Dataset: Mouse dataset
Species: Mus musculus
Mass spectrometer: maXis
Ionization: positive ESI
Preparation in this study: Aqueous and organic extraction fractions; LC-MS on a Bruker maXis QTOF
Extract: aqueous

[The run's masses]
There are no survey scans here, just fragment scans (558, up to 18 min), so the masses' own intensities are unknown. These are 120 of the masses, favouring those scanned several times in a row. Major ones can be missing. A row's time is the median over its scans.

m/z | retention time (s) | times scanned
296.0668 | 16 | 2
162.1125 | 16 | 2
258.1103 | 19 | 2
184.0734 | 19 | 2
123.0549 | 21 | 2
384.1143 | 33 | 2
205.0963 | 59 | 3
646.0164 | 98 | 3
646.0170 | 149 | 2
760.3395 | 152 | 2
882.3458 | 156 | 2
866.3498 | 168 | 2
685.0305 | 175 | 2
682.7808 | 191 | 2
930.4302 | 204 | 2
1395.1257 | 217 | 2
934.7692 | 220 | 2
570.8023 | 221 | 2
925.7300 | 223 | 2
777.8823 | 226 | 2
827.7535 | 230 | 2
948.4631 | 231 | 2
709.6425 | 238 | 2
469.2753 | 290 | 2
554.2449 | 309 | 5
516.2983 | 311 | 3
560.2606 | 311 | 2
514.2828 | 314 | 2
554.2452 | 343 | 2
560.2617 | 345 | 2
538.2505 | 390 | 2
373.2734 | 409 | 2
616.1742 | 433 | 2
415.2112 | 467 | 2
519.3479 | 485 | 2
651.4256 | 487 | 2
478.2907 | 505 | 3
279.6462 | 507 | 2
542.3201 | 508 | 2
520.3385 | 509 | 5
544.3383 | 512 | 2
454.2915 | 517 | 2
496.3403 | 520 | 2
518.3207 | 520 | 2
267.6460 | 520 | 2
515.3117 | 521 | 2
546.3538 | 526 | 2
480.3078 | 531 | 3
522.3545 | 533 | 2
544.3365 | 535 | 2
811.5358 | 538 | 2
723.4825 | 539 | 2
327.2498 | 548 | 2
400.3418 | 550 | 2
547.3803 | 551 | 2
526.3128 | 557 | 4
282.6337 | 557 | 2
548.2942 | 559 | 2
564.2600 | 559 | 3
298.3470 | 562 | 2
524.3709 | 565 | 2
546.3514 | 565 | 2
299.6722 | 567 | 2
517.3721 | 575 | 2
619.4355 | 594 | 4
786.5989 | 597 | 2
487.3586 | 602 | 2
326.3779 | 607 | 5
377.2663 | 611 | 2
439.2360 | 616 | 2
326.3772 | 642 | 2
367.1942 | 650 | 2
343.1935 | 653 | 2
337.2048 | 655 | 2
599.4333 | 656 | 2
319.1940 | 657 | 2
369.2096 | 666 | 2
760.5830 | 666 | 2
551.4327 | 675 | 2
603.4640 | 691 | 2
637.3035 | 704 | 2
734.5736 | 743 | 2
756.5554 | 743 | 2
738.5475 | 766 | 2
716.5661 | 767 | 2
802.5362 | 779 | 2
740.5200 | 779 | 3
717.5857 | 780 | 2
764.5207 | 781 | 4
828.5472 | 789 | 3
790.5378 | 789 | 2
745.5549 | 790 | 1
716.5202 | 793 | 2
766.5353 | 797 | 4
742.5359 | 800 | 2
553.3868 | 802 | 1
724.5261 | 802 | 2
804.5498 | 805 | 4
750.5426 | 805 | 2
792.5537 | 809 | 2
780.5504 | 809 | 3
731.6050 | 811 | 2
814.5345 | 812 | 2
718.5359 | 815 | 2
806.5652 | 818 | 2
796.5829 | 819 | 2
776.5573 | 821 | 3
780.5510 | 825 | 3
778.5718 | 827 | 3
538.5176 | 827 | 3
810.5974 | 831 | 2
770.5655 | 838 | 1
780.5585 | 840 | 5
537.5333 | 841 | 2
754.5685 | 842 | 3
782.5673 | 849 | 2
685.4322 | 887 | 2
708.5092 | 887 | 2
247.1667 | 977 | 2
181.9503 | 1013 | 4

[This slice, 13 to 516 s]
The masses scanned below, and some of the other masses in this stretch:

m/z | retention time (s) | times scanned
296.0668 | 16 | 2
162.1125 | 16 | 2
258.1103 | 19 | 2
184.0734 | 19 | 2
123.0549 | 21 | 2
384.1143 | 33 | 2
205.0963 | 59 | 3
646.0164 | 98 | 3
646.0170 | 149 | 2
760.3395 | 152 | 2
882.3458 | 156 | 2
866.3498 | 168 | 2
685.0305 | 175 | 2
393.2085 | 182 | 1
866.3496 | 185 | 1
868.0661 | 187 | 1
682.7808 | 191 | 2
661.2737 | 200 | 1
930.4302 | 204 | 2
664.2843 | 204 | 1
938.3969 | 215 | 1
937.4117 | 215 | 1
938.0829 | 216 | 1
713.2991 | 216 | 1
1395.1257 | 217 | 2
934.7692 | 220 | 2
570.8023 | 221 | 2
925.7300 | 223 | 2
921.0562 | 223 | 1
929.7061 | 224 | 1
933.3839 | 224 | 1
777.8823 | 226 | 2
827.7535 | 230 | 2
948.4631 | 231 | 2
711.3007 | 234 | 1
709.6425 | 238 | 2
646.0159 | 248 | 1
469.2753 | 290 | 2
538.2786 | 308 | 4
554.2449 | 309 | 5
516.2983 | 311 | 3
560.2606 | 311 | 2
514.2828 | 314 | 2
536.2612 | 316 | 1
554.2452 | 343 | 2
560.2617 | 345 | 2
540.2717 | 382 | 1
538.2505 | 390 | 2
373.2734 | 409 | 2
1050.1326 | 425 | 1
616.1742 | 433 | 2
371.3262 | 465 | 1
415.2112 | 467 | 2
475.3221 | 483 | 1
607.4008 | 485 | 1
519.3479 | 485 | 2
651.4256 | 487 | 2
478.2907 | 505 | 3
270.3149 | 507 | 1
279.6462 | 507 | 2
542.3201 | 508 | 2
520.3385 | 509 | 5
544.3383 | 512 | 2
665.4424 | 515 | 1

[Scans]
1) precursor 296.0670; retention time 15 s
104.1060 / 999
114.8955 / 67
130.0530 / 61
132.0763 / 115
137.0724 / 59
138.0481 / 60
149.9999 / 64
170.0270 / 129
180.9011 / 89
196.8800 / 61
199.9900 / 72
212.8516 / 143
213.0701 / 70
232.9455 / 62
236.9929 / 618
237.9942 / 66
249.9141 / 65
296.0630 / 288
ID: [M+K]+ of C8H20NO6P, probably Glycero-3-phosphocholine, C[N+](C)(C)CCOP(=O)([O-])OCC(O)CO. This scan alone may not settle the call. (p = 0.74).
Assigned peaks: 104.1060 C5H14NO+ choline; 236.9929 C5H11KO6P+ from *CCOP(=O)([O-])OCC(O)CO; 296.0630 C8H20KNO6P+ precursor
Structure candidates for C8H20NO6P [M+K]+, most likely first: Glycero-3-phosphocholine, C[N+](C)(C)CCOP(=O)([O-])OCC(O)CO: 74%; not listed: 26%

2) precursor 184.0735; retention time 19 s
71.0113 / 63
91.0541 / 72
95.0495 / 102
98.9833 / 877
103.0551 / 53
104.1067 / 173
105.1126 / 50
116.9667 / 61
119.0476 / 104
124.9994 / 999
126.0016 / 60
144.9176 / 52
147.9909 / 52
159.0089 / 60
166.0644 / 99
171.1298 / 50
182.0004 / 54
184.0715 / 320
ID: [M]+ of C5H15NO4P, probably Phosphocholine, C[N+](C)(C)CCOP(=O)([O-])O. (p = 0.88).
Assigned peaks: 98.9833 H4O4P+ (C5H11N lost); 104.1067 C5H14NO+ choline; 124.9994 C2H6O4P+ (C3H9N lost)
Structure candidates for C5H14NO4P [M]+, most likely first: Phosphocholine, C[N+](C)(C)CCOP(=O)([O-])O: 88%; not listed: 12%

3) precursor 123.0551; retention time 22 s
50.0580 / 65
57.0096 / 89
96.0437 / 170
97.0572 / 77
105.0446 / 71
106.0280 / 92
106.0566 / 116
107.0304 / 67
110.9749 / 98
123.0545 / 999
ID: Ion C6H7N2O+, likely [M+H]+ of C6H6N2O; structure open.

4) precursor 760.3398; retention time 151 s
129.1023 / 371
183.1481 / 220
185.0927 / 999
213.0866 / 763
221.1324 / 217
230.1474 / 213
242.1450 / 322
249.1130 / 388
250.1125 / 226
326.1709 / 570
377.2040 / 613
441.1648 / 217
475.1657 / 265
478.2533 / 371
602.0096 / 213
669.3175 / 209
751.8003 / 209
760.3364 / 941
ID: Low-mass fragments fit 129.1023 C6H13N2O+. No formula scored well. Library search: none.

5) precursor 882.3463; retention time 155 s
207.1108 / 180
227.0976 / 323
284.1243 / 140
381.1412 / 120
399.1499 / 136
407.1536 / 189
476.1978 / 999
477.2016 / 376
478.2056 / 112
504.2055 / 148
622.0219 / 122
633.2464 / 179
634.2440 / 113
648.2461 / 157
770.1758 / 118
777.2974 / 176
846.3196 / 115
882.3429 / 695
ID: Losses from the precursor: 2 H2O to 846.3196. No formula scored well. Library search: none.

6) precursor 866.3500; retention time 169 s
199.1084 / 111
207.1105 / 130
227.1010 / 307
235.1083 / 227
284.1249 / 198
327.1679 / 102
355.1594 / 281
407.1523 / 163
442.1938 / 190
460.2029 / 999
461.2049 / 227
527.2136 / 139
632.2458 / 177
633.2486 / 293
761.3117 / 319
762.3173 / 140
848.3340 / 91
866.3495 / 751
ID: Tentative composition C36H52N9O16+. (p = 0.68).
Assigned peaks: 199.1084 C12H13N3+•; 227.1010 C10H15N2O4+; 235.1083 C12H15N2O3+; 848.3340 C36H50N9O15+ (H2O lost); 866.3495 C36H52N9O16+ precursor
Structure candidates for C36H51N9O16 [M+H]+, most likely first: CC(NC(=O)CNC(=O)C(CCC(=O)O)NC(=O)C1CCCN1C(=O)C(CC(=O)O)NC(=O)CNC(=O)C(C)NC(=O)C(N)Cc1ccc(O)cc1)C(=O)NC(CO)C(=O)O (in silico): 12%; not listed: 88%

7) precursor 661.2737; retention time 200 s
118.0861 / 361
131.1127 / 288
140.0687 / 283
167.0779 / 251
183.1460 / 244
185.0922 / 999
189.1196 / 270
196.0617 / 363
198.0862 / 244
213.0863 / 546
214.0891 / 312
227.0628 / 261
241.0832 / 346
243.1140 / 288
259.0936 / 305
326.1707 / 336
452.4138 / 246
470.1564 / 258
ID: Low-mass fragments fit 118.0861 C5H12NO2+. No formula scored well. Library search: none.

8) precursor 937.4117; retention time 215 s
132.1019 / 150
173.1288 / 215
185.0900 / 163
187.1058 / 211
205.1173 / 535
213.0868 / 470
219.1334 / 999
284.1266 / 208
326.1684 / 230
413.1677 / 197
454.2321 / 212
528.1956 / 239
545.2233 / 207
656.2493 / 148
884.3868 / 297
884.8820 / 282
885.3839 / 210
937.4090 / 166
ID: Low-mass fragments fit 132.1019 C6H14NO2+. No formula scored well. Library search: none.

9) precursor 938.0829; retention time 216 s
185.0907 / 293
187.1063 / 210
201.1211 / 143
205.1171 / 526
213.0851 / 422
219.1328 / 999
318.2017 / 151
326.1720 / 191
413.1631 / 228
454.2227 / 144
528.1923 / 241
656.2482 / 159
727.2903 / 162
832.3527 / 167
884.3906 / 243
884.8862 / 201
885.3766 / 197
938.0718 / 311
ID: No formula scored well. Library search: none.

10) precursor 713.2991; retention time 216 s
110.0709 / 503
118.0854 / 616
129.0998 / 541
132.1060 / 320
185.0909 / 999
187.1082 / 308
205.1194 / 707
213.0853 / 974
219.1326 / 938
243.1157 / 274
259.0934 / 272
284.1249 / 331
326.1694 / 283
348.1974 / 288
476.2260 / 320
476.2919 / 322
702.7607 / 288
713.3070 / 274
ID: Low-mass fragments fit 118.0854 C5H12NO2+. No formula scored well. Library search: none.

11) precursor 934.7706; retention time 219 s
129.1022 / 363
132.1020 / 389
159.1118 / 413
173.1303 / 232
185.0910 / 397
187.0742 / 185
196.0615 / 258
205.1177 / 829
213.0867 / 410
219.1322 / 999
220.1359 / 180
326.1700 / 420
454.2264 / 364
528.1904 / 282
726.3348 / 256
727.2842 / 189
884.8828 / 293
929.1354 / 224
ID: Low-mass fragments fit 132.1020 C6H14NO2+, 129.1022 C6H13N2O+. No formula scored well. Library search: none.

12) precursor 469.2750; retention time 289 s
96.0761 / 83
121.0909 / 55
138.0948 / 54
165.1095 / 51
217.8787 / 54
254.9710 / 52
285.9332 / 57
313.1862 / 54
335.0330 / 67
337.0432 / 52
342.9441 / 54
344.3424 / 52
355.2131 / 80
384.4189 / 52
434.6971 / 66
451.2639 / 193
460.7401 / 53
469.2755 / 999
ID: Tentative composition C21H37N6O6+. This scan alone may not settle the call.

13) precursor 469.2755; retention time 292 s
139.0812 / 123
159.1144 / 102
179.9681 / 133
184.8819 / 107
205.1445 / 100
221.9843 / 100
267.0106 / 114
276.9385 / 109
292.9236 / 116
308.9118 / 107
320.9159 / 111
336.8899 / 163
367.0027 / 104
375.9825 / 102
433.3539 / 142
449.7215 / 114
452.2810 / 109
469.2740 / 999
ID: Tentative composition C21H37N6O6+. This scan alone may not settle the call. Some main peaks are unassigned, so the spectrum may be mixed.

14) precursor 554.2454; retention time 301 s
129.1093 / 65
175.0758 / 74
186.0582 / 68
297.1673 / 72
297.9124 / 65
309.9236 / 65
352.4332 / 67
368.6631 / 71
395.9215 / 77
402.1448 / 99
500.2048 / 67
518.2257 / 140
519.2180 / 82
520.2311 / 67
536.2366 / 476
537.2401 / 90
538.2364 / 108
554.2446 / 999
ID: Losses from the precursor: 2 H2O to 518.2257. Formula candidates: C30H34F2N3O5+, score 0.17. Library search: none.

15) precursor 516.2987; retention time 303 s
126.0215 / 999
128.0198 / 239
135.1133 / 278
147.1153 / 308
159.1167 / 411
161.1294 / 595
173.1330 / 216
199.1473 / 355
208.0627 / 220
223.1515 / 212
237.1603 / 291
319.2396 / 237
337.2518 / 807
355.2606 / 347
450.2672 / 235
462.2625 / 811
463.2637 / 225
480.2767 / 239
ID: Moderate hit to taurohyocholic acid, CC(CCC(=O)NCCS(=O)(=O)O)C1CCC2C3C(O)C(O)C4CC(O)CCC4(C)C3CCC12C; C26H45NO7S as [M+H]+. The formula is firmer than the structure.
Assigned peaks: 126.0215 C2H8NO3S+; 147.1153 C11H15+; 159.1167 C12H15+; 199.1473 C15H19+; 208.0627 C7H14NO4S+; 319.2396 C24H31+; 355.2606 C24H35O2+; 480.2767 C26H42NO5S+ (2 H2O lost)

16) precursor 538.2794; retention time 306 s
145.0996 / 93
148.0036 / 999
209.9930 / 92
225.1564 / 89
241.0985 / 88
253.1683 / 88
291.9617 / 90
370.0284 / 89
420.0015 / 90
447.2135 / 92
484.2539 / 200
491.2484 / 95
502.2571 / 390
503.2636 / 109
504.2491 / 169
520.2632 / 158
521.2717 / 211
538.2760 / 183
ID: Elutes with scan 15, and the two masses fit one molecule, C26H45NO7S, as [M+H]+ there and [M+Na]+ here. The ion is then C26H45NNaO7S+.
Assigned peaks: 145.0996 C11H13+; 148.0036 C2H7NNaO3S+; 447.2135 C23H36NaO5S+ (C3H9NO2 lost); 521.2717 C26H44NNaO6S+•; 538.2760 C26H45NNaO7S+ precursor
Structure candidates for C26H45NO7S [M+Na]+, most likely first: taurohyocholic acid, CC(CCC(=O)NCCS(=O)(=O)O)C1CCC2C3C(O)C(O)C4CC(O)CCC4(C)C3CCC12C: 10%; CC(CCC(=O)NCCS(=O)(=O)O)C1CCC2C3(O)CCC4CC(O)CCC4(C)C3CC(O)C12C: 5%; CC(CCC(=O)NCCS(=O)(=O)O)C1CCC2C3CC(O)C4CC(O)CCC4(C)C3CC(O)C12C: 5%; Taurocholic acid, CC(CCC(=O)NCCS(=O)(=O)O)C1CCC2C3C(O)CC4CC(O)CCC4(C)C3CC(O)C12C: 4%; not listed: 76%

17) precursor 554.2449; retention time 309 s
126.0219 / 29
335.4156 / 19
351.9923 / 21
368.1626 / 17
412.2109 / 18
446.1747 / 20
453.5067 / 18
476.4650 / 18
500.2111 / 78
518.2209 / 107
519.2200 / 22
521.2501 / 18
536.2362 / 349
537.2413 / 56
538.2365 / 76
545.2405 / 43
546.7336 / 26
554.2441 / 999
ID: Losses from the precursor: 2 H2O to 518.2209, 3 H2O to 500.2111. Formula candidates: C34H37NO4P+, score 0.43. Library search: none.

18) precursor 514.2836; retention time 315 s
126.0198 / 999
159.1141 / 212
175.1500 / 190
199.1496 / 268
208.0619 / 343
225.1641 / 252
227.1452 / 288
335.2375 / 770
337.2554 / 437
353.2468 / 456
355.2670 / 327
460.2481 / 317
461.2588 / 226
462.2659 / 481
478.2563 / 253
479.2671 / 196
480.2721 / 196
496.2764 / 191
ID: Composition C26H44NO7S+; not identified further. (p = 0.96). Class: Steroids and steroid derivatives.
Assigned peaks: 175.1500 C10H23S+; 199.1496 C12H23S+; 208.0619 C7H14NO4S+; 225.1641 C17H21+; 227.1452 C13H23OS+; 355.2670 C21H39O2S+; 460.2481 C26H38NO4S+ (3 H2O lost); 461.2588 C26H39NO4S+•; 478.2563 C26H40NO5S+ (2 H2O lost); 479.2671 C26H41NO5S+•
Structure candidates for C26H43NO7S [M+H]+, most likely first: CC(C=CC(=O)NCCS(=O)(=O)O)C1CCC2C3C(O)C(O)C4CC(O)CCC4(C)C3CCC12C: 7%; 7-oxo-taurodeoxycholate, CC(CCC(=O)NCCS(=O)(=O)O)C1CCC2C3C(=O)CC4CC(O)CCC4(C)C3CC(O)C12C: 3%; not listed: 90%

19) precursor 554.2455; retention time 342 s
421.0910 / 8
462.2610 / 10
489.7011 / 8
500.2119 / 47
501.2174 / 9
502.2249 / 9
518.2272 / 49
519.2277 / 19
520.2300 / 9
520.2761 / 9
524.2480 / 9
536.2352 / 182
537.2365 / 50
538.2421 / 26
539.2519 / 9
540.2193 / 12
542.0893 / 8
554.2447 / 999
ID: Losses from the precursor: H2O to 536.2352, 3 H2O to 500.2119. Formula candidates: C34H37NO4P+, score 0.16. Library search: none.

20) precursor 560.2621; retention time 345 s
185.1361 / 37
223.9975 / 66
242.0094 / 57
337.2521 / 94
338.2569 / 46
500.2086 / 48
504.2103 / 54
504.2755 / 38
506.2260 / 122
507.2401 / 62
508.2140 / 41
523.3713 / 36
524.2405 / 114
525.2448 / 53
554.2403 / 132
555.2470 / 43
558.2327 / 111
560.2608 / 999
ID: Losses from the precursor: 2 H2O to 524.2405. No formula scored well. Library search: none.

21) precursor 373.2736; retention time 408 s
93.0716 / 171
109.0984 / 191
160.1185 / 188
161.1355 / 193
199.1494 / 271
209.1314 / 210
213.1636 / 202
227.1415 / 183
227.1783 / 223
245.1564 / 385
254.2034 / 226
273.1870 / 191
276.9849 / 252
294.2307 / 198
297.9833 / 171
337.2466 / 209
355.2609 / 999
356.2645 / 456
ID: Composition C24H37O3+; not identified further. Some main peaks are unassigned, so the spectrum may be mixed.

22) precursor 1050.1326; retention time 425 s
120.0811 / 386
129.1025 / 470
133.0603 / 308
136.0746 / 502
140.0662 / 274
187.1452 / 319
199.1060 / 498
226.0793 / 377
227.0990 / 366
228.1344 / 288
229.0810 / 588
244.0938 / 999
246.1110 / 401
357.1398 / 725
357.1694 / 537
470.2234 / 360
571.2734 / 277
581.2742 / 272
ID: Low-mass fragments fit 129.1025 C6H13N2O+, 120.0811 C8H10N+. No formula scored well. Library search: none.

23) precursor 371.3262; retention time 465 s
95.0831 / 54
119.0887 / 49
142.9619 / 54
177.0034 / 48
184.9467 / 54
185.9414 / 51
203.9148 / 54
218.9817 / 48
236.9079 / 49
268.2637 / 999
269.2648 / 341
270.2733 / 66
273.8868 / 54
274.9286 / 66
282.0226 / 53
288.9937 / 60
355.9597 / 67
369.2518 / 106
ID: Composition C21H43N2O3+; not identified further. This scan alone may not settle the call. (p = 0.94).
Assigned peaks: 268.2637 C17H34NO+

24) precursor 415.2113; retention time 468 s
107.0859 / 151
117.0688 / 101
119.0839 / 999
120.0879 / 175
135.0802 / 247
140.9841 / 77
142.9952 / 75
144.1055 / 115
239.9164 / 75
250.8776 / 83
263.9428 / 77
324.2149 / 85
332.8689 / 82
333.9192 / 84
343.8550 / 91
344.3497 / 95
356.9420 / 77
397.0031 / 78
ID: Ion C24H31O6+, likely [M+H]+ of C24H30O6; structure open. (p = 0.73).
Assigned peaks: 107.0859 C8H11+; 117.0688 C9H9+; 119.0839 C9H11+; 135.0802 C9H11O+

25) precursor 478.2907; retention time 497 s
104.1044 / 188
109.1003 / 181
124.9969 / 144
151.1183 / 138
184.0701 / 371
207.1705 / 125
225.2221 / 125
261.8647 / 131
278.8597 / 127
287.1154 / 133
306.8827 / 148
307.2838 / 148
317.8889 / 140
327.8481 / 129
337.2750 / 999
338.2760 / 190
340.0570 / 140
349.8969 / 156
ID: Tentative composition C23H45NO7P+. Some main peaks are unassigned, so the spectrum may be mixed.

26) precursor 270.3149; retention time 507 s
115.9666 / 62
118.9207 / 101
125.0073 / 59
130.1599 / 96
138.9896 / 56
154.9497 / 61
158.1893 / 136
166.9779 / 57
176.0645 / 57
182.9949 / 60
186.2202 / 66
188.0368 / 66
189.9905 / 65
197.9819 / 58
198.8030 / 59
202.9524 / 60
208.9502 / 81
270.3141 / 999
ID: Composition C18H40N+; not identified further. Possibly formed in the source.

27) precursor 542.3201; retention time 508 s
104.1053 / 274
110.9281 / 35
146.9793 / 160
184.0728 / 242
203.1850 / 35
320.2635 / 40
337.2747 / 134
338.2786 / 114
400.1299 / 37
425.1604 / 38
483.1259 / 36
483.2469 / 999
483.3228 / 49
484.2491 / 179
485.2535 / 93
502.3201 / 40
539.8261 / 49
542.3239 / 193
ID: Ion C26H50NNaO7P+, likely [M+Na]+ of C26H50NO7P; structure open. (p = 0.94). Class: Glycerophospholipids.
Assigned peaks: 104.1053 C5H14NO+; 483.2469 C23H41NaO7P+ (C3H9N lost); 542.3239 C26H50NNaO7P+ precursor

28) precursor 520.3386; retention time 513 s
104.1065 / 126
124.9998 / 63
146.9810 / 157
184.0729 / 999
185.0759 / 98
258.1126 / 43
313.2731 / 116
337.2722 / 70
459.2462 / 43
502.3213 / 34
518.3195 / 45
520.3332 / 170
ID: Elutes with scan 27, and the two masses fit one molecule, C26H50NO7P, as [M+Na]+ there and [M+H]+ here. A weak lead: LPC 18:2, C26H50NO7P, [M+H]+. (p = 0.53).
Assigned peaks: 104.1065 C5H14NO+; 124.9998 C2H6O4P+; 258.1126 C15H16NO3+; 313.2731 C19H37O3+; 337.2722 C21H37O3+; 520.3332 C26H51NO7P+ precursor

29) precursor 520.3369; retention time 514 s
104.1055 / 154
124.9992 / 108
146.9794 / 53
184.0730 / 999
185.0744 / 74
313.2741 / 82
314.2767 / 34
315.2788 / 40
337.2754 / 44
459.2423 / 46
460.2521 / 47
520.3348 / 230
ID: Comes out with scan 27, and the two masses fit one molecule, C26H50NO7P, as [M+Na]+ there and [M+H]+ here. The ion is then C26H51NO7P+.
Assigned peaks: 104.1055 C5H14NO+; 124.9992 C2H6O4P+; 313.2741 C19H37O3+; 520.3348 C26H51NO7P+ precursor

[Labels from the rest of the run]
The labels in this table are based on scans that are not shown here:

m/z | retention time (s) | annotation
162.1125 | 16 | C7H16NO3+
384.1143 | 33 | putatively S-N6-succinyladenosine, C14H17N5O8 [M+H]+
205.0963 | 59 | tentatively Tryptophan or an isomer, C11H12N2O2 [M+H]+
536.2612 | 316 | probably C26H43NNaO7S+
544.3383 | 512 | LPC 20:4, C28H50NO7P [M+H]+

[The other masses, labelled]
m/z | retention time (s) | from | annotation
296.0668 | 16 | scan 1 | likely Glycero-3-phosphocholine, C8H20NO6P [M+K]+
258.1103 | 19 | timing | probably [M+H]+ of the molecule that gives 296.0668 (likely Glycero-3-phosphocholine)
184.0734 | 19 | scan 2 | likely Phosphocholine, C5H15NO4P [M]+
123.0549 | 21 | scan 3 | probably C6H6N2O [M+H]+
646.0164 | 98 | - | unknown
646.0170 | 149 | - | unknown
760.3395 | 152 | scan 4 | unknown
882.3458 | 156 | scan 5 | unknown
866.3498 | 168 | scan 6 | tentatively C36H52N9O16+
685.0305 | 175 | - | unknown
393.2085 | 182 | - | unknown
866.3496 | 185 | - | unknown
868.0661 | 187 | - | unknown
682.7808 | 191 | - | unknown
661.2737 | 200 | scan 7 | unknown
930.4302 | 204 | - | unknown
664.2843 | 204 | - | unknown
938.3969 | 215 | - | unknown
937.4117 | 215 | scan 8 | unknown
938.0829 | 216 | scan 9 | unknown
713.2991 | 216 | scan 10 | unknown
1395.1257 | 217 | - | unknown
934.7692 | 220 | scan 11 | unknown
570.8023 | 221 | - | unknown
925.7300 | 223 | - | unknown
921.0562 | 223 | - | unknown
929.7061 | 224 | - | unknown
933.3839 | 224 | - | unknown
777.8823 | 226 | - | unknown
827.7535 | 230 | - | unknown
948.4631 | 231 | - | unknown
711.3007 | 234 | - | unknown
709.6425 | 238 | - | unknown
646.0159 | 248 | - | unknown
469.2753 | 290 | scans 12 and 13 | tentatively C21H37N6O6+
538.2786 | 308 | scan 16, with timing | probably [M+Na]+ of the molecule that gives 516.2983 (tentatively taurohyocholic acid or an isomer)
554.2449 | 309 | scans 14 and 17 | unknown
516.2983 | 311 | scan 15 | tentatively taurohyocholic acid or an isomer, C26H45NO7S [M+H]+
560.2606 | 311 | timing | probably [M+2Na-H]+ of the molecule that gives 516.2983 (tentatively taurohyocholic acid or an isomer)
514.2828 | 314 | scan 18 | C26H44NO7S+
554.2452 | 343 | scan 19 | unknown
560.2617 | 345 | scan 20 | unknown
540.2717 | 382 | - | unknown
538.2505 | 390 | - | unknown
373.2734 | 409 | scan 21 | probably C24H37O3+ (the spectrum may be mixed)
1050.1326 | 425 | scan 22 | unknown
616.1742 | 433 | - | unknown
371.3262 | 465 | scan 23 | probably C21H43N2O3+
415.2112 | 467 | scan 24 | probably C24H30O6 [M+H]+
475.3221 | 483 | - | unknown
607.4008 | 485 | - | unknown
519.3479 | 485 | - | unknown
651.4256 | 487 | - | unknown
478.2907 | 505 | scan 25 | tentatively C23H45NO7P+ (the spectrum may be mixed)
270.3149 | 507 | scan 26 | probably C18H40N+
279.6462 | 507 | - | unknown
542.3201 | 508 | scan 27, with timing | probably [M+Na]+ of the molecule that gives 520.3385 (tentatively LPC 18:2)
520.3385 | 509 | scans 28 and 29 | tentatively LPC 18:2, C26H50NO7P [M+H]+
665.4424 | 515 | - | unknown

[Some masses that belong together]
- At 16 s, 2 masses probably come from one molecule, likely Glycero-3-phosphocholine (C8H20NO6P): 296.0668 [M+K]+ and 258.1103 [M+H]+.
- At 311 s, 3 masses probably come from one molecule, tentatively taurohyocholic acid or an isomer (C26H45NO7S): 516.2983 [M+H]+, 538.2786 [M+Na]+ and 560.2606 [M+2Na-H]+.
- At 509 s, 2 masses probably come from one molecule, tentatively LPC 18:2 (C26H50NO7P): 520.3385 [M+H]+ and 542.3201 [M+Na]+.